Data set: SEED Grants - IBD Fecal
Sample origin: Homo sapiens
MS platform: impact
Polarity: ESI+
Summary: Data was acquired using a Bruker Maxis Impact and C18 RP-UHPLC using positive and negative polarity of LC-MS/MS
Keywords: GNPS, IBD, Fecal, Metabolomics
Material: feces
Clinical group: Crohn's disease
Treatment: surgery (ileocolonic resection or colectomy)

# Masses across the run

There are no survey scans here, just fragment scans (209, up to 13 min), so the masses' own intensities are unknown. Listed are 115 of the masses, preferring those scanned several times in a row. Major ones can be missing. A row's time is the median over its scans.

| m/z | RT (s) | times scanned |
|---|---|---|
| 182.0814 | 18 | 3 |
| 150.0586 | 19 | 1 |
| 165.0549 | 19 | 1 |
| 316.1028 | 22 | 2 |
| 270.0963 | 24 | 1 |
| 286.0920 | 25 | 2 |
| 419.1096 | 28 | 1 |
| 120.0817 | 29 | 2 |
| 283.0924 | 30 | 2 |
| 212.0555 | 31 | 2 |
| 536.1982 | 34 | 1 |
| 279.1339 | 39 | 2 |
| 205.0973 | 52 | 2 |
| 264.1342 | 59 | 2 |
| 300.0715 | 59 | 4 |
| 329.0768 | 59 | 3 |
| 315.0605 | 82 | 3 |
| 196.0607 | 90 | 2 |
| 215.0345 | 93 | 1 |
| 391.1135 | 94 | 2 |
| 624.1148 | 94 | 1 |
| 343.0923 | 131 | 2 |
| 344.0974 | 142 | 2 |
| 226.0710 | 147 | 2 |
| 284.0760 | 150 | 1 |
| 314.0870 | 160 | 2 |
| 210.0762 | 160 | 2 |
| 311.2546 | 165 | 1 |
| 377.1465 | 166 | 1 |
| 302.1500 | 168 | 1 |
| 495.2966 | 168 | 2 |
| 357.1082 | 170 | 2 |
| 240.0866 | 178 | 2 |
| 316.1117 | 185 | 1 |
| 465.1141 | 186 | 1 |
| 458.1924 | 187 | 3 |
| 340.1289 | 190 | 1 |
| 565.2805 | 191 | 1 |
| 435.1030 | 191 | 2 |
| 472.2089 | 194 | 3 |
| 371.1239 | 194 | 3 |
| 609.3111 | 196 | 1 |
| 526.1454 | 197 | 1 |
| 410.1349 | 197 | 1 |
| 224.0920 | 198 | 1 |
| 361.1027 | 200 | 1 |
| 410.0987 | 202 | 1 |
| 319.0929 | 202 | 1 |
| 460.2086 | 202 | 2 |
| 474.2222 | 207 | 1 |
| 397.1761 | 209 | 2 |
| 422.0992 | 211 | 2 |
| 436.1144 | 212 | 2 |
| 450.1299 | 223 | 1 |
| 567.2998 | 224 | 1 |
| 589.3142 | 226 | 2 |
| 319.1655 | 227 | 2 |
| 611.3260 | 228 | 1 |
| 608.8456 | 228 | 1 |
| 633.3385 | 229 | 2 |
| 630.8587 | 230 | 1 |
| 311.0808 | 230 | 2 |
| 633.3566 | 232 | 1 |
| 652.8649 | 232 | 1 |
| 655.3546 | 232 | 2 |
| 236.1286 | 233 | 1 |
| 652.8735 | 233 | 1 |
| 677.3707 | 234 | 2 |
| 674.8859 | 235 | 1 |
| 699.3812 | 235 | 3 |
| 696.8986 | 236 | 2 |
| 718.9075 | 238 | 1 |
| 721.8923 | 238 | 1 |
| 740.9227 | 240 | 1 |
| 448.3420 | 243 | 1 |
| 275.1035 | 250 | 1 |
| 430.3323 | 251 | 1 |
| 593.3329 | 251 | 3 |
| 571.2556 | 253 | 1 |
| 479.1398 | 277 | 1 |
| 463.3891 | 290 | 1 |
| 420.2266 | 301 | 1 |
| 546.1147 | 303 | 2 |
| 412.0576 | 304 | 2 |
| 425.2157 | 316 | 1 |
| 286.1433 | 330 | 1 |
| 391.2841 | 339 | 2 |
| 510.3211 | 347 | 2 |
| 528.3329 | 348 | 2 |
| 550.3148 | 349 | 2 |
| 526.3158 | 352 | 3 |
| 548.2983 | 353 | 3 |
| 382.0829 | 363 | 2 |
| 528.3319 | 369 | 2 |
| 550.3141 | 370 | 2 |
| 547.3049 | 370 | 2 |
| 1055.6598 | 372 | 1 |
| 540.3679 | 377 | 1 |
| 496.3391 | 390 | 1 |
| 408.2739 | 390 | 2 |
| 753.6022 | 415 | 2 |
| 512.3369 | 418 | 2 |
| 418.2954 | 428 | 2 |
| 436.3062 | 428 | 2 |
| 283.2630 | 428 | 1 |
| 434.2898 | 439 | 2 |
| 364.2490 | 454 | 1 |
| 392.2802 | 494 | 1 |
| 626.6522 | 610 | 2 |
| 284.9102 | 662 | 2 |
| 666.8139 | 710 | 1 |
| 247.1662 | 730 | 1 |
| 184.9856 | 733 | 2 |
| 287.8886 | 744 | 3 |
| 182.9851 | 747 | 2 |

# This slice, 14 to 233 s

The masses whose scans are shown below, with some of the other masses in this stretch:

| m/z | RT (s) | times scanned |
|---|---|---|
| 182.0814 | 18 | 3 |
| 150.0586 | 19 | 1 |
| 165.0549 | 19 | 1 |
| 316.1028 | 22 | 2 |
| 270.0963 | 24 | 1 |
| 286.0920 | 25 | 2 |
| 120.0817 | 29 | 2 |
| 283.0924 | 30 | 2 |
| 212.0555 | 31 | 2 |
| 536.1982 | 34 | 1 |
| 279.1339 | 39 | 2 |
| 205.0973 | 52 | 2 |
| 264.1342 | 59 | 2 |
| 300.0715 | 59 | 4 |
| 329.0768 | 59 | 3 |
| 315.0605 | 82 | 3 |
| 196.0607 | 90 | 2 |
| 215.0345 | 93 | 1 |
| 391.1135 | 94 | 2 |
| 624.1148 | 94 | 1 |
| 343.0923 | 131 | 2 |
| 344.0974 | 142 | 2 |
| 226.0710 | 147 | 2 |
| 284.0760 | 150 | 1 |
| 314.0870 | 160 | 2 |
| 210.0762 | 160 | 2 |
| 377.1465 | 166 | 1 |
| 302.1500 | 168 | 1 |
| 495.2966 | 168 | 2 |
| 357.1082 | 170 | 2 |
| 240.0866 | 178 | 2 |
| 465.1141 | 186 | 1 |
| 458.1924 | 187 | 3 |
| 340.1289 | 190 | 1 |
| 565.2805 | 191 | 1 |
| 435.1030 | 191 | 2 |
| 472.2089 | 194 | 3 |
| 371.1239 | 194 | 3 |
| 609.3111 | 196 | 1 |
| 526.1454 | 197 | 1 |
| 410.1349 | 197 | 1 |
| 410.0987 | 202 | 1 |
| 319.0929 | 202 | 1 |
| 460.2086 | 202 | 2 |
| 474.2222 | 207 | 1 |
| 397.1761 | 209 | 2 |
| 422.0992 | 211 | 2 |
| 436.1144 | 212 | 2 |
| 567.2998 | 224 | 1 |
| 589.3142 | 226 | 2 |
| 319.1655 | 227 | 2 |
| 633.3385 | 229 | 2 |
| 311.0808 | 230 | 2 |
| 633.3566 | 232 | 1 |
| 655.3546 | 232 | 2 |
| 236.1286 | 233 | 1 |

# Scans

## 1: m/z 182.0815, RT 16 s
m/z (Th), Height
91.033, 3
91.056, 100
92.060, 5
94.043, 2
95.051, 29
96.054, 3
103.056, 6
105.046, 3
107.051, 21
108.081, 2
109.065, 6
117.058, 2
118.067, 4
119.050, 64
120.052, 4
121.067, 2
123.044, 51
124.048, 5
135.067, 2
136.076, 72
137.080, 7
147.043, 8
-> [M+H]+, C9H11NO3, c1cc(O)ccc1CC(N)C(=O)O, Tyrosine [level 2] Could also be 3-Hydroxyphenylalanine (NC(Cc1cccc(O)c1)C(=O)O).
Peak assignments:
109.065 = C7H9O+ loss of C2H3NO2
119.050 = C8H7O+ loss of CH5NO2
123.044 = C7H7O2+ loss of C2H5NO
136.076 = C8H10NO+ loss of CH2O2

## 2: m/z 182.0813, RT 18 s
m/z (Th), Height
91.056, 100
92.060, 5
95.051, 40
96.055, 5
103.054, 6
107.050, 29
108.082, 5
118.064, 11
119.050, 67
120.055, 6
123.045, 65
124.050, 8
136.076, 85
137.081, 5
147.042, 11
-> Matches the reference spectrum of Tyrosine. Formula C9H11NO3, ion [M+H]+, structure NC(Cc1ccc(O)cc1)C(=O)O.
Peak assignments:
103.054 = C8H7+ loss of CH5NO3
123.045 = C7H7O2+ loss of C2H5NO
136.076 = C8H10NO+ tyrosine immonium

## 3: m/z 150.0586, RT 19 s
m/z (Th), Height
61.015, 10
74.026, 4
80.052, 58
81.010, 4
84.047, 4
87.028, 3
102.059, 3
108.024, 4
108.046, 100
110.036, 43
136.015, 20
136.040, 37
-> Ion formula C5H12NO2S+; adduct and structure open. A better scan would help confirm this. Much of the strong signal is not assigned to this ion.

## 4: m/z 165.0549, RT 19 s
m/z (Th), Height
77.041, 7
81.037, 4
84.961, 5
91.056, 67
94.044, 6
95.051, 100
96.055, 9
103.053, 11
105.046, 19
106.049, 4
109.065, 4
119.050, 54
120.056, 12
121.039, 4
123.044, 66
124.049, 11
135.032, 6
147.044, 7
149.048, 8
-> Ion formula C9H9O3+; adduct and structure open. A better scan would help confirm this. Much of the strong signal is not assigned to this ion.

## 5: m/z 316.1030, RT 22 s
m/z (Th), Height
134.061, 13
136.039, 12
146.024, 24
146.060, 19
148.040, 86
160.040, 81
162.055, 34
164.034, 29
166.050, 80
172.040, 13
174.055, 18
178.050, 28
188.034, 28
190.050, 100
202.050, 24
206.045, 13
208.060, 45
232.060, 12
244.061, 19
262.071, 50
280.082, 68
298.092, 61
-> Likely formula C13H17NO8 ([M+H]+, ion C13H18NO8+).
Peak assignments:
134.061 = C8H8NO+
146.060 = C9H8NO+
148.040 = C8H6NO2+
160.040 = C9H6NO2+
162.055 = C9H8NO2+
164.034 = C8H6NO3+
166.050 = C8H8NO3+
172.040 = C10H6NO2+
174.055 = C10H8NO2+
178.050 = C9H8NO3+
188.034 = C10H6NO3+
190.050 = C10H8NO3+
202.050 = C11H8NO3+
206.045 = C10H8NO4+
208.060 = C10H10NO4+
232.060 = C12H10NO4+
244.061 = C13H10NO4+
262.071 = C13H12NO5+ loss of 3 H2O
280.082 = C13H14NO6+ loss of 2 H2O
298.092 = C13H16NO7+ loss of H2O
Structure candidates for C13H17NO8 [M+H]+, most likely first:
0.11 O=C(O)c1cccc(O)c1NCC(=O)C(O)C(O)C(O)CO (in silico)
0.04 O=C(O)c1cccc(O)c1NCC1(O)OC(CO)C(O)C1O (in silico)
0.85 not listed

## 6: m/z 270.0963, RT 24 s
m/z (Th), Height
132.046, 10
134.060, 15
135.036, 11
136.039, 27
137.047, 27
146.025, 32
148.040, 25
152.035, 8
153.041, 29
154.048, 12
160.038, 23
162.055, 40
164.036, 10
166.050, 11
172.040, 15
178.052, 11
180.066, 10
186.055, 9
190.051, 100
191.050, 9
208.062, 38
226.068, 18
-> Likely formula C12H15NO6 ([M+H]+, ion C12H16NO6+).
Peak assignments:
134.060 = C8H8NO+
136.039 = C7H6NO2+
137.047 = C7H7NO2+•
148.040 = C8H6NO2+
152.035 = C7H6NO3+
162.055 = C9H8NO2+
166.050 = C8H8NO3+
172.040 = C10H6NO2+
180.066 = C9H10NO3+ loss of C3H6O3
186.055 = C11H8NO2+
190.051 = C10H8NO3+
208.062 = C10H10NO4+ loss of C2H6O2

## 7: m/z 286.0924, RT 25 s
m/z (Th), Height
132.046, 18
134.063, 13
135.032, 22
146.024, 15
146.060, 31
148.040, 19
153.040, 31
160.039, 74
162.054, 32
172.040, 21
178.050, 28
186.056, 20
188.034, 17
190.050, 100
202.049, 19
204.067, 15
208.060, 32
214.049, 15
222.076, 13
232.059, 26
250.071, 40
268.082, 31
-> Likely formula C12H15NO7 ([M+H]+, ion C12H16NO7+).
Peak assignments:
135.032 = C7H5NO2+•
146.060 = C9H8NO+
148.040 = C8H6NO2+
153.040 = C4H9O6+
160.039 = C9H6NO2+
172.040 = C10H6NO2+
178.050 = C9H8NO3+
186.056 = C11H8NO2+
188.034 = C10H6NO3+
190.050 = C10H8NO3+
202.049 = C8H10O6+•
204.067 = C11H10NO3+
208.060 = C10H10NO4+ loss of C2H6O3
214.049 = C12H8NO3+
222.076 = C11H12NO4+ loss of CH2O2 + H2O
232.059 = C9H12O7+•
250.071 = C12H12NO5+ loss of 2 H2O
268.082 = C12H14NO6+ loss of H2O
Structure candidates for C12H15NO7 [M+H]+, most likely first:
0.13 O=C(O)c1cccc(O)c1NCC(=O)C(O)C(O)CO (in silico)
0.03 O=C(O)c1cccc(O)c1NCC1(O)OCC(O)C1O (in silico)
0.84 not listed

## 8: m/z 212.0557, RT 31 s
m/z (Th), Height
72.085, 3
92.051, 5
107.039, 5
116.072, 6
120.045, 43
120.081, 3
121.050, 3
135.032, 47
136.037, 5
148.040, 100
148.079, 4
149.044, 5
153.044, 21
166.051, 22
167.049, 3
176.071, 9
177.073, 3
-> Likely formula C9H9NO5 ([M+H]+, ion C9H10NO5+).
Peak assignments:
120.045 = C7H6NO+ loss of C2H4O4
135.032 = C7H5NO2+•
148.040 = C8H6NO2+ loss of CH2O2 + H2O
166.051 = C8H8NO3+ loss of CH2O2
Structure candidates for C9H9NO5 [M+H]+, most likely first:
0.11 O=C(O)CNc1c(O)cccc1C(=O)O (in silico)
0.06 3-(carboxymethylamino)-2-hydroxybenzoic acid, O=C(O)CNc1cccc(C(=O)O)c1O
0.05 5-(carboxymethylamino)-2-hydroxybenzoic acid, O=C(O)CNc1ccc(O)c(C(=O)O)c1
0.78 not listed

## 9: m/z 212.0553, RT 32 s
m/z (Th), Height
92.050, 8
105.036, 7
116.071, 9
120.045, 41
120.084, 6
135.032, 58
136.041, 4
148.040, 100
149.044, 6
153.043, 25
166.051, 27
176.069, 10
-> Likely formula C9H9NO5 ([M+H]+, ion C9H10NO5+).
Peak assignments:
92.050 = C6H6N+
120.045 = C7H6NO+ loss of C2H4O4
135.032 = C7H5NO2+•
148.040 = C8H6NO2+ loss of CH2O2 + H2O
153.043 = C7H7NO3+•
Structure candidates for C9H9NO5 [M+H]+, most likely first:
0.11 O=C(O)CNc1c(O)cccc1C(=O)O (in silico)
0.06 3-(carboxymethylamino)-2-hydroxybenzoic acid, O=C(O)CNc1cccc(C(=O)O)c1O
0.05 5-(carboxymethylamino)-2-hydroxybenzoic acid, O=C(O)CNc1ccc(O)c(C(=O)O)c1
0.78 not listed

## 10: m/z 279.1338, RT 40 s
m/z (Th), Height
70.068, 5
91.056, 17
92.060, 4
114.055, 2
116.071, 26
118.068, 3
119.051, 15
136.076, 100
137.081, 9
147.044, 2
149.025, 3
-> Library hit: tyrosyl-proline; C14H18N2O4; [M+H]+; c1(O)ccc(CC(N)C(=O)N2CCCC2C(=O)O)cc1. Regioisomers cannot be ruled out by MS2. (Organic acids and derivatives / Carboxylic acids and derivatives).
Peak assignments:
114.055 = C5H8NO2+ from *N1CCCC1C(=O)O
116.071 = C5H10NO2+ from *N1CCCC1C(=O)O
136.076 = C8H10NO+ tyrosine immonium
147.044 = C9H7O2+

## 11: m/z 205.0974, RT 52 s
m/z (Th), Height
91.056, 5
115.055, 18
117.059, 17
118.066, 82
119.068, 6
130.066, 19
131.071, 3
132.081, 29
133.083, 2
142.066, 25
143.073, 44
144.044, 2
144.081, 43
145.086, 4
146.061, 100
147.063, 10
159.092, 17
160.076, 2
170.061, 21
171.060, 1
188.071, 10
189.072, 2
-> [M+H]+, C11H12N2O2, C(=O)(O)C(N)Cc1c[nH]c2ccccc12, Tryptophan [level 2].
Peak assignments:
115.055 = C9H7+ loss of C2H6N2O2
118.066 = C8H8N+ from *c1c[nH]c2ccccc12
130.066 = C9H8N+ indolylmethyl (quinolinium)
132.081 = C9H10N+ from *Cc1c[nH]c2ccccc12
142.066 = C10H8N+ loss of CH5NO2
143.073 = C10H9N+•
144.081 = C10H10N+ loss of CH3NO2
146.061 = C9H8NO+ loss of C2H5NO
159.092 = C10H11N2+ tryptophan immonium
170.061 = C11H8NO+ loss of H2O + NH3
188.071 = C11H10NO2+ loss of NH3

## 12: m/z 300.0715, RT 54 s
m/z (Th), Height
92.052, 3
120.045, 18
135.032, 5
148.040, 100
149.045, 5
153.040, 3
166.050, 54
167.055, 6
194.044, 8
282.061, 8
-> Likely formula C12H13NO8 ([M+H]+, ion C12H14NO8+).
Peak assignments:
120.045 = C7H6NO+
148.040 = C8H6NO2+
166.050 = C8H8NO3+
282.061 = C12H12NO7+ loss of H2O

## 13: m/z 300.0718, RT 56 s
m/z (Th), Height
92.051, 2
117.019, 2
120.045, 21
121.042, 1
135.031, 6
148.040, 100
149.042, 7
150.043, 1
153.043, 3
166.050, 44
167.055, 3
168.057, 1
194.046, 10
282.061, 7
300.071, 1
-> Likely formula C12H13NO8 ([M+H]+, ion C12H14NO8+).
Peak assignments:
120.045 = C7H6NO+
148.040 = C8H6NO2+
166.050 = C8H8NO3+
194.046 = C9H8NO4+
282.061 = C12H12NO7+ loss of H2O
300.071 = C12H14NO8+ precursor

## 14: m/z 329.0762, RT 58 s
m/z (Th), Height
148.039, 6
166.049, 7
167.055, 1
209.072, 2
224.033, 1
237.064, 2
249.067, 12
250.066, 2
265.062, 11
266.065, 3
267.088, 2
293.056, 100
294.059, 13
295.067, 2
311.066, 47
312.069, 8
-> Likely formula C16H12N2O6 ([M+H]+, ion C16H13N2O6+).
Peak assignments:
249.067 = C15H9N2O2+ loss of CH4O4
265.062 = C15H9N2O3+ loss of CH2O2 + H2O
293.056 = C16H9N2O4+ loss of 2 H2O
311.066 = C16H11N2O5+ loss of H2O
Structure candidates for C16H12N2O6 [M+H]+, most likely first:
0.11 Actinocin, Cc1c2oc3c(C)ccc(C(=O)O)c3nc-2c(C(=O)O)c(N)c1=O
0.89 not listed

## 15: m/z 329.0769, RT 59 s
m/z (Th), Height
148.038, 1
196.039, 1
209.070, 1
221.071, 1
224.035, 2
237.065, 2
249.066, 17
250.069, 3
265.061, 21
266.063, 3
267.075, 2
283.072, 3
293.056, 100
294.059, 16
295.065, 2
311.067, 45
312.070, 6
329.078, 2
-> Likely formula C16H12N2O6 ([M+H]+, ion C16H13N2O6+).
Peak assignments:
249.066 = C15H9N2O2+ loss of CH4O4
265.061 = C15H9N2O3+ loss of CH2O2 + H2O
293.056 = C16H9N2O4+ loss of 2 H2O
311.067 = C16H11N2O5+ loss of H2O
329.078 = C16H13N2O6+ precursor
Structure candidates for C16H12N2O6 [M+H]+, most likely first:
0.11 Actinocin, Cc1c2oc3c(C)ccc(C(=O)O)c3nc-2c(C(=O)O)c(N)c1=O
0.89 not listed

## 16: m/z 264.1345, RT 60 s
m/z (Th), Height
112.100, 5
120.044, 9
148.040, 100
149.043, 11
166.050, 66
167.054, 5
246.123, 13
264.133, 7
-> Formula C13H17N3O3 ([M+H]+), rings plus double bonds: 7. No structure assigned.
Peak assignments:
120.044 = C7H6NO+
148.040 = C8H6NO2+
166.050 = C8H8NO3+ loss of C5H10N2
264.133 = C13H18N3O3+ precursor

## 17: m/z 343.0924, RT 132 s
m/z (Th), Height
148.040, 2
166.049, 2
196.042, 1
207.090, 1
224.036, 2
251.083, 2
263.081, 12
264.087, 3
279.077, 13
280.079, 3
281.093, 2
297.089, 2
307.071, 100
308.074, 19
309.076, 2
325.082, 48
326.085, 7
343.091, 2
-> Likely formula C17H14N2O6 ([M+H]+, ion C17H15N2O6+).
Peak assignments:
263.081 = C16H11N2O2+ loss of CH4O4
279.077 = C16H11N2O3+ loss of CH2O2 + H2O
307.071 = C17H11N2O4+ loss of 2 H2O
325.082 = C17H13N2O5+ loss of H2O
343.091 = C17H15N2O6+ precursor

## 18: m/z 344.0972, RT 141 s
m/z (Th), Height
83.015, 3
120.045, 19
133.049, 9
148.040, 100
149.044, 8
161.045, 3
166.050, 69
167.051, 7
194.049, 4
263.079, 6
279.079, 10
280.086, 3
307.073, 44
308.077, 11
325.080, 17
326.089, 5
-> Likely formula C14H17NO9 ([M+H]+, ion C14H18NO9+).
Peak assignments:
120.045 = C7H6NO+
133.049 = C5H9O4+
148.040 = C8H6NO2+
166.050 = C8H8NO3+
325.080 = C14H15NO8+•
326.089 = C14H16NO8+ loss of H2O

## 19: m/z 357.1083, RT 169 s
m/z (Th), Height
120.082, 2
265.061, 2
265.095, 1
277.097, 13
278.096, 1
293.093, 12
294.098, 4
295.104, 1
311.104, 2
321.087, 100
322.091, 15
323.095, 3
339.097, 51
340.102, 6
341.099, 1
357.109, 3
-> Likely formula C18H16N2O6 ([M+H]+, ion C18H17N2O6+).
Peak assignments:
277.097 = C17H13N2O2+ loss of CH4O4
293.093 = C17H13N2O3+ loss of CH2O2 + H2O
321.087 = C18H13N2O4+ loss of 2 H2O
339.097 = C18H15N2O5+ loss of H2O
357.109 = C18H17N2O6+ precursor
Structure candidates for C18H16N2O6 [M+H]+, most likely first:
0.06 minocromil, CCCc1c2nc(C(=O)O)cc(NC)c2cc2c(=O)cc(C(=O)O)oc12
0.03 CC1(C)C=Cc2cc(-c3c(C(=O)O)c(N)[nH]c(=O)c3C(=O)O)ccc2O1
0.03 CCCCc1cc2c(=O)cc(C(=O)O)[nH]c2c2c(=O)cc(C(=O)O)[nH]c12
0.88 not listed

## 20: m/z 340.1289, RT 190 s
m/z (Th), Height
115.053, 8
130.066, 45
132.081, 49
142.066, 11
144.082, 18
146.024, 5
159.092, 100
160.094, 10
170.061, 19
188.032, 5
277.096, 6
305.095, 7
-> Likely formula C18H17N3O4 ([M+H]+, ion C18H18N3O4+). Class: Carboxylic acids and derivatives.
Peak assignments:
130.066 = C9H8N+
132.081 = C9H10N+
142.066 = C10H8N+
144.082 = C10H10N+
159.092 = C10H11N2+
170.061 = C11H8NO+
277.096 = C17H13N2O2+ loss of CH5NO2
Structure candidates for C18H17N3O4 [M+H]+, most likely first:
0.22 NC(Cc1c[nH]c2ccccc12)C(=O)Nc1ccc(O)c(C(=O)O)c1 (in silico)
0.78 not listed

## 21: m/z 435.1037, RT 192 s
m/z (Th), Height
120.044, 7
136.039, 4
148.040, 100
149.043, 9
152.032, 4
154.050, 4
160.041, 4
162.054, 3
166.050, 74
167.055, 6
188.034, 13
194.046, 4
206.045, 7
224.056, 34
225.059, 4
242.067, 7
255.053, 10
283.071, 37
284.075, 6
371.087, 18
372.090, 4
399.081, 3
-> Likely formula C19H18N2O10 ([M+H]+, ion C19H19N2O10+).
Peak assignments:
120.044 = C7H6NO+
148.040 = C8H6NO2+
166.050 = C8H8NO3+
188.034 = C10H6NO3+
206.045 = C10H8NO4+
224.056 = C10H10NO5+
242.067 = C10H12NO6+
255.053 = C14H9NO4+•
283.071 = C15H11N2O4+
371.087 = C18H15N2O7+ loss of CH2O2 + H2O

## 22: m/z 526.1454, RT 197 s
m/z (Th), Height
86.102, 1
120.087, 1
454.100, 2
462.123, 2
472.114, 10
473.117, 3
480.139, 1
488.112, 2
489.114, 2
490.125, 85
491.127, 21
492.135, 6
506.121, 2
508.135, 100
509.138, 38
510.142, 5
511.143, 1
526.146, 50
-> The ion is best explained as C19H22F2N9O5S+.
Peak assignments:
472.114 = C19H16F2N9O2S+ loss of 3 H2O
490.125 = C19H18F2N9O3S+ loss of 2 H2O
508.135 = C19H20F2N9O4S+ loss of H2O
526.146 = C19H22F2N9O5S+ precursor

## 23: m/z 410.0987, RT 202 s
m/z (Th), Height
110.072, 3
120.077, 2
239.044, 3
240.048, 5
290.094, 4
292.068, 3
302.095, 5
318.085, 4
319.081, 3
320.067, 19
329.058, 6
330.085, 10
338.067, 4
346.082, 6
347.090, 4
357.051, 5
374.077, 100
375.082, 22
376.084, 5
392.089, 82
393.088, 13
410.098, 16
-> Likely formula C20H15N3O7 ([M+H]+, ion C20H16N3O7+).
Peak assignments:
320.067 = C17H10N3O4+ loss of C3H6O3
338.067 = C18H12NO6+ loss of C2H4N2O
346.082 = C19H12N3O4+ loss of CH2O2 + H2O
374.077 = C20H12N3O5+ loss of 2 H2O
392.089 = C20H14N3O6+ loss of H2O
410.098 = C20H16N3O7+ precursor

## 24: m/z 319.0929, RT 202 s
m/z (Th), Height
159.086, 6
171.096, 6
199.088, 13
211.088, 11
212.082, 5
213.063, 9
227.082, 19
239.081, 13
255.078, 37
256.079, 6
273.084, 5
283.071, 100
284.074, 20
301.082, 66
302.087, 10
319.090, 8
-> Likely formula C15H14N2O6 ([M+H]+, ion C15H15N2O6+).
Peak assignments:
211.088 = C13H11N2O+
227.082 = C13H11N2O2+ loss of C2H4O4
239.081 = C14H11N2O2+ loss of CH4O4
255.078 = C14H11N2O3+ loss of CH2O2 + H2O
283.071 = C15H11N2O4+ loss of 2 H2O
301.082 = C15H13N2O5+ loss of H2O
319.090 = C15H15N2O6+ precursor

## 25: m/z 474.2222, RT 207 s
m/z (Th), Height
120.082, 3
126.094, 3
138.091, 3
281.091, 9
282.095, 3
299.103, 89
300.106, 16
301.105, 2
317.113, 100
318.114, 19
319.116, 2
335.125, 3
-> Ion formula C24H32N3O7+; adduct and structure open.
Peak assignments:
281.091 = C16H13N2O3+
299.103 = C16H15N2O4+
317.113 = C16H17N2O5+

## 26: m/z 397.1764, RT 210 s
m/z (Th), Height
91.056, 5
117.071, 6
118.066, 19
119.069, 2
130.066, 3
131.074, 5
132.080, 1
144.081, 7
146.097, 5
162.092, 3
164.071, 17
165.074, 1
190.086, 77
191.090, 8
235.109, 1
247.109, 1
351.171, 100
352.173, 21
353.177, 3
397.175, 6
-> Putatively Benazeprilat (C22H24N2O5, [M+H]+): O=C(O)CN1C(=O)C(NC(CCc2ccccc2)C(=O)O)CCc2ccccc21. Class: Carboxylic acids and derivatives.
Peak assignments:
117.071 = C9H9+
118.066 = C8H8N+
130.066 = C9H8N+
144.081 = C10H10N+
146.097 = C10H12N+
162.092 = C10H12NO+
164.071 = C9H10NO2+
190.086 = C11H12NO2+
235.109 = C12H15N2O3+ from *NC1CCc2ccccc2N(CC(=O)O)C1=O
247.109 = C13H15N2O3+
351.171 = C21H23N2O3+ loss of CH2O2
397.175 = C22H25N2O5+ precursor

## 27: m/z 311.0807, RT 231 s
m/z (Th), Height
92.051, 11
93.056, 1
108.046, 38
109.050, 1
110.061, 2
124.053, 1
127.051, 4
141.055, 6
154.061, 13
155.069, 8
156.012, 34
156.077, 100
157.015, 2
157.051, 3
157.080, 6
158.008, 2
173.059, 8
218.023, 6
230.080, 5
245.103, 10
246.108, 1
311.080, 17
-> Ion formula C12H15N4O4S+; adduct and structure open. Class: Benzene and substituted derivatives.
Peak assignments:
141.055 = C7H9O3+
154.061 = C6H8N3O2+
156.012 = C6H6NO2S+
156.077 = C6H10N3O2+
218.023 = C6H8N3O4S+ loss of C6H7N
245.103 = C12H13N4O2+ loss of H2O2S
311.080 = C12H15N4O4S+ precursor

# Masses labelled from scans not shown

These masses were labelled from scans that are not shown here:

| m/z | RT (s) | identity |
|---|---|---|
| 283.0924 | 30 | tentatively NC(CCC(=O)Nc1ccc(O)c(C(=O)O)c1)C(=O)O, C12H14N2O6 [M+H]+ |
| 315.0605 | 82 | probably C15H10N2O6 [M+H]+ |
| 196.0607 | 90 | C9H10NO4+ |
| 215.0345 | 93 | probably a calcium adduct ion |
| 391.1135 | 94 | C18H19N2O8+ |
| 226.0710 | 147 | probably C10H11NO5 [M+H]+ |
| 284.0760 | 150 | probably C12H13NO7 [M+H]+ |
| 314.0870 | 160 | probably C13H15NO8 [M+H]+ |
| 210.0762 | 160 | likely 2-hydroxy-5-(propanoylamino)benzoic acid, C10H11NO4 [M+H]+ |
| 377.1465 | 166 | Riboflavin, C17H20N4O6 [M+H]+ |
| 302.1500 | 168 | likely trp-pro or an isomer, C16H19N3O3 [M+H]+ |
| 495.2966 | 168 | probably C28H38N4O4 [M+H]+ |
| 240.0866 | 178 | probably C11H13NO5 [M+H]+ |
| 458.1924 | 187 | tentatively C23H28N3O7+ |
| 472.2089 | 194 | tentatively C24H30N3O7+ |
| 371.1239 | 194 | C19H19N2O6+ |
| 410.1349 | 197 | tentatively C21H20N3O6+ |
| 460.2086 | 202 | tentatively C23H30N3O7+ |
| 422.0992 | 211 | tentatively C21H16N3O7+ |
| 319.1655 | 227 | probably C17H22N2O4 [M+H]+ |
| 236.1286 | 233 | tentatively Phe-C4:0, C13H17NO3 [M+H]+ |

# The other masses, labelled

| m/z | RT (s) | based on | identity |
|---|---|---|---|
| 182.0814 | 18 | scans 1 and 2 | putatively Tyrosine or an isomer, C9H11NO3 [M+H]+ |
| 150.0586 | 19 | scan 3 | probably C5H12NO2S+ (the spectrum may be mixed) |
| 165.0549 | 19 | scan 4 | probably C9H9O3+ (the spectrum may be mixed) |
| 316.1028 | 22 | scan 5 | probably C13H17NO8 [M+H]+ |
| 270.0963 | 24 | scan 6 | probably C12H15NO6 [M+H]+ |
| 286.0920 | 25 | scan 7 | probably C12H15NO7 [M+H]+ |
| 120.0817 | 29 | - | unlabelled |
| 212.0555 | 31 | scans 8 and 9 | probably C9H9NO5 [M+H]+ |
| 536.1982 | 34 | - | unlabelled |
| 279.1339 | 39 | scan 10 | putatively tyrosyl-proline, C14H18N2O4 [M+H]+ |
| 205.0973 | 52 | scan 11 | putatively Tryptophan, C11H12N2O2 [M+H]+ |
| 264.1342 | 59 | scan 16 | probably C13H17N3O3 [M+H]+ |
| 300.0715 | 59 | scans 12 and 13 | probably C12H13NO8 [M+H]+ |
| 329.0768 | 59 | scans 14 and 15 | probably C16H12N2O6 [M+H]+ |
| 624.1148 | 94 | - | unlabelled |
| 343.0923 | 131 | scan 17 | probably C17H14N2O6 [M+H]+ |
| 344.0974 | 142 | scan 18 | probably C14H17NO9 [M+H]+ |
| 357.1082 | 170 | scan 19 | probably C18H16N2O6 [M+H]+ |
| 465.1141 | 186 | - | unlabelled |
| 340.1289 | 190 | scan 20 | probably C18H17N3O4 [M+H]+ |
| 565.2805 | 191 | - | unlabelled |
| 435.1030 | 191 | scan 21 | probably C19H18N2O10 [M+H]+ |
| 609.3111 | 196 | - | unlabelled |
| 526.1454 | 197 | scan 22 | C19H22F2N9O5S+ |
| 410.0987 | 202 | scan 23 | probably C20H15N3O7 [M+H]+ |
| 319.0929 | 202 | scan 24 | probably C15H14N2O6 [M+H]+ |
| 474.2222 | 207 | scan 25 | C24H32N3O7+ |
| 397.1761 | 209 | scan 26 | putatively Benazeprilat, C22H24N2O5 [M+H]+ |
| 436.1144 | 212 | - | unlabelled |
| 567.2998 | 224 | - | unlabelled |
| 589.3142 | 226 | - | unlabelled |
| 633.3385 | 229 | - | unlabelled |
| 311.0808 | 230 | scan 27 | C12H15N4O4S+ |
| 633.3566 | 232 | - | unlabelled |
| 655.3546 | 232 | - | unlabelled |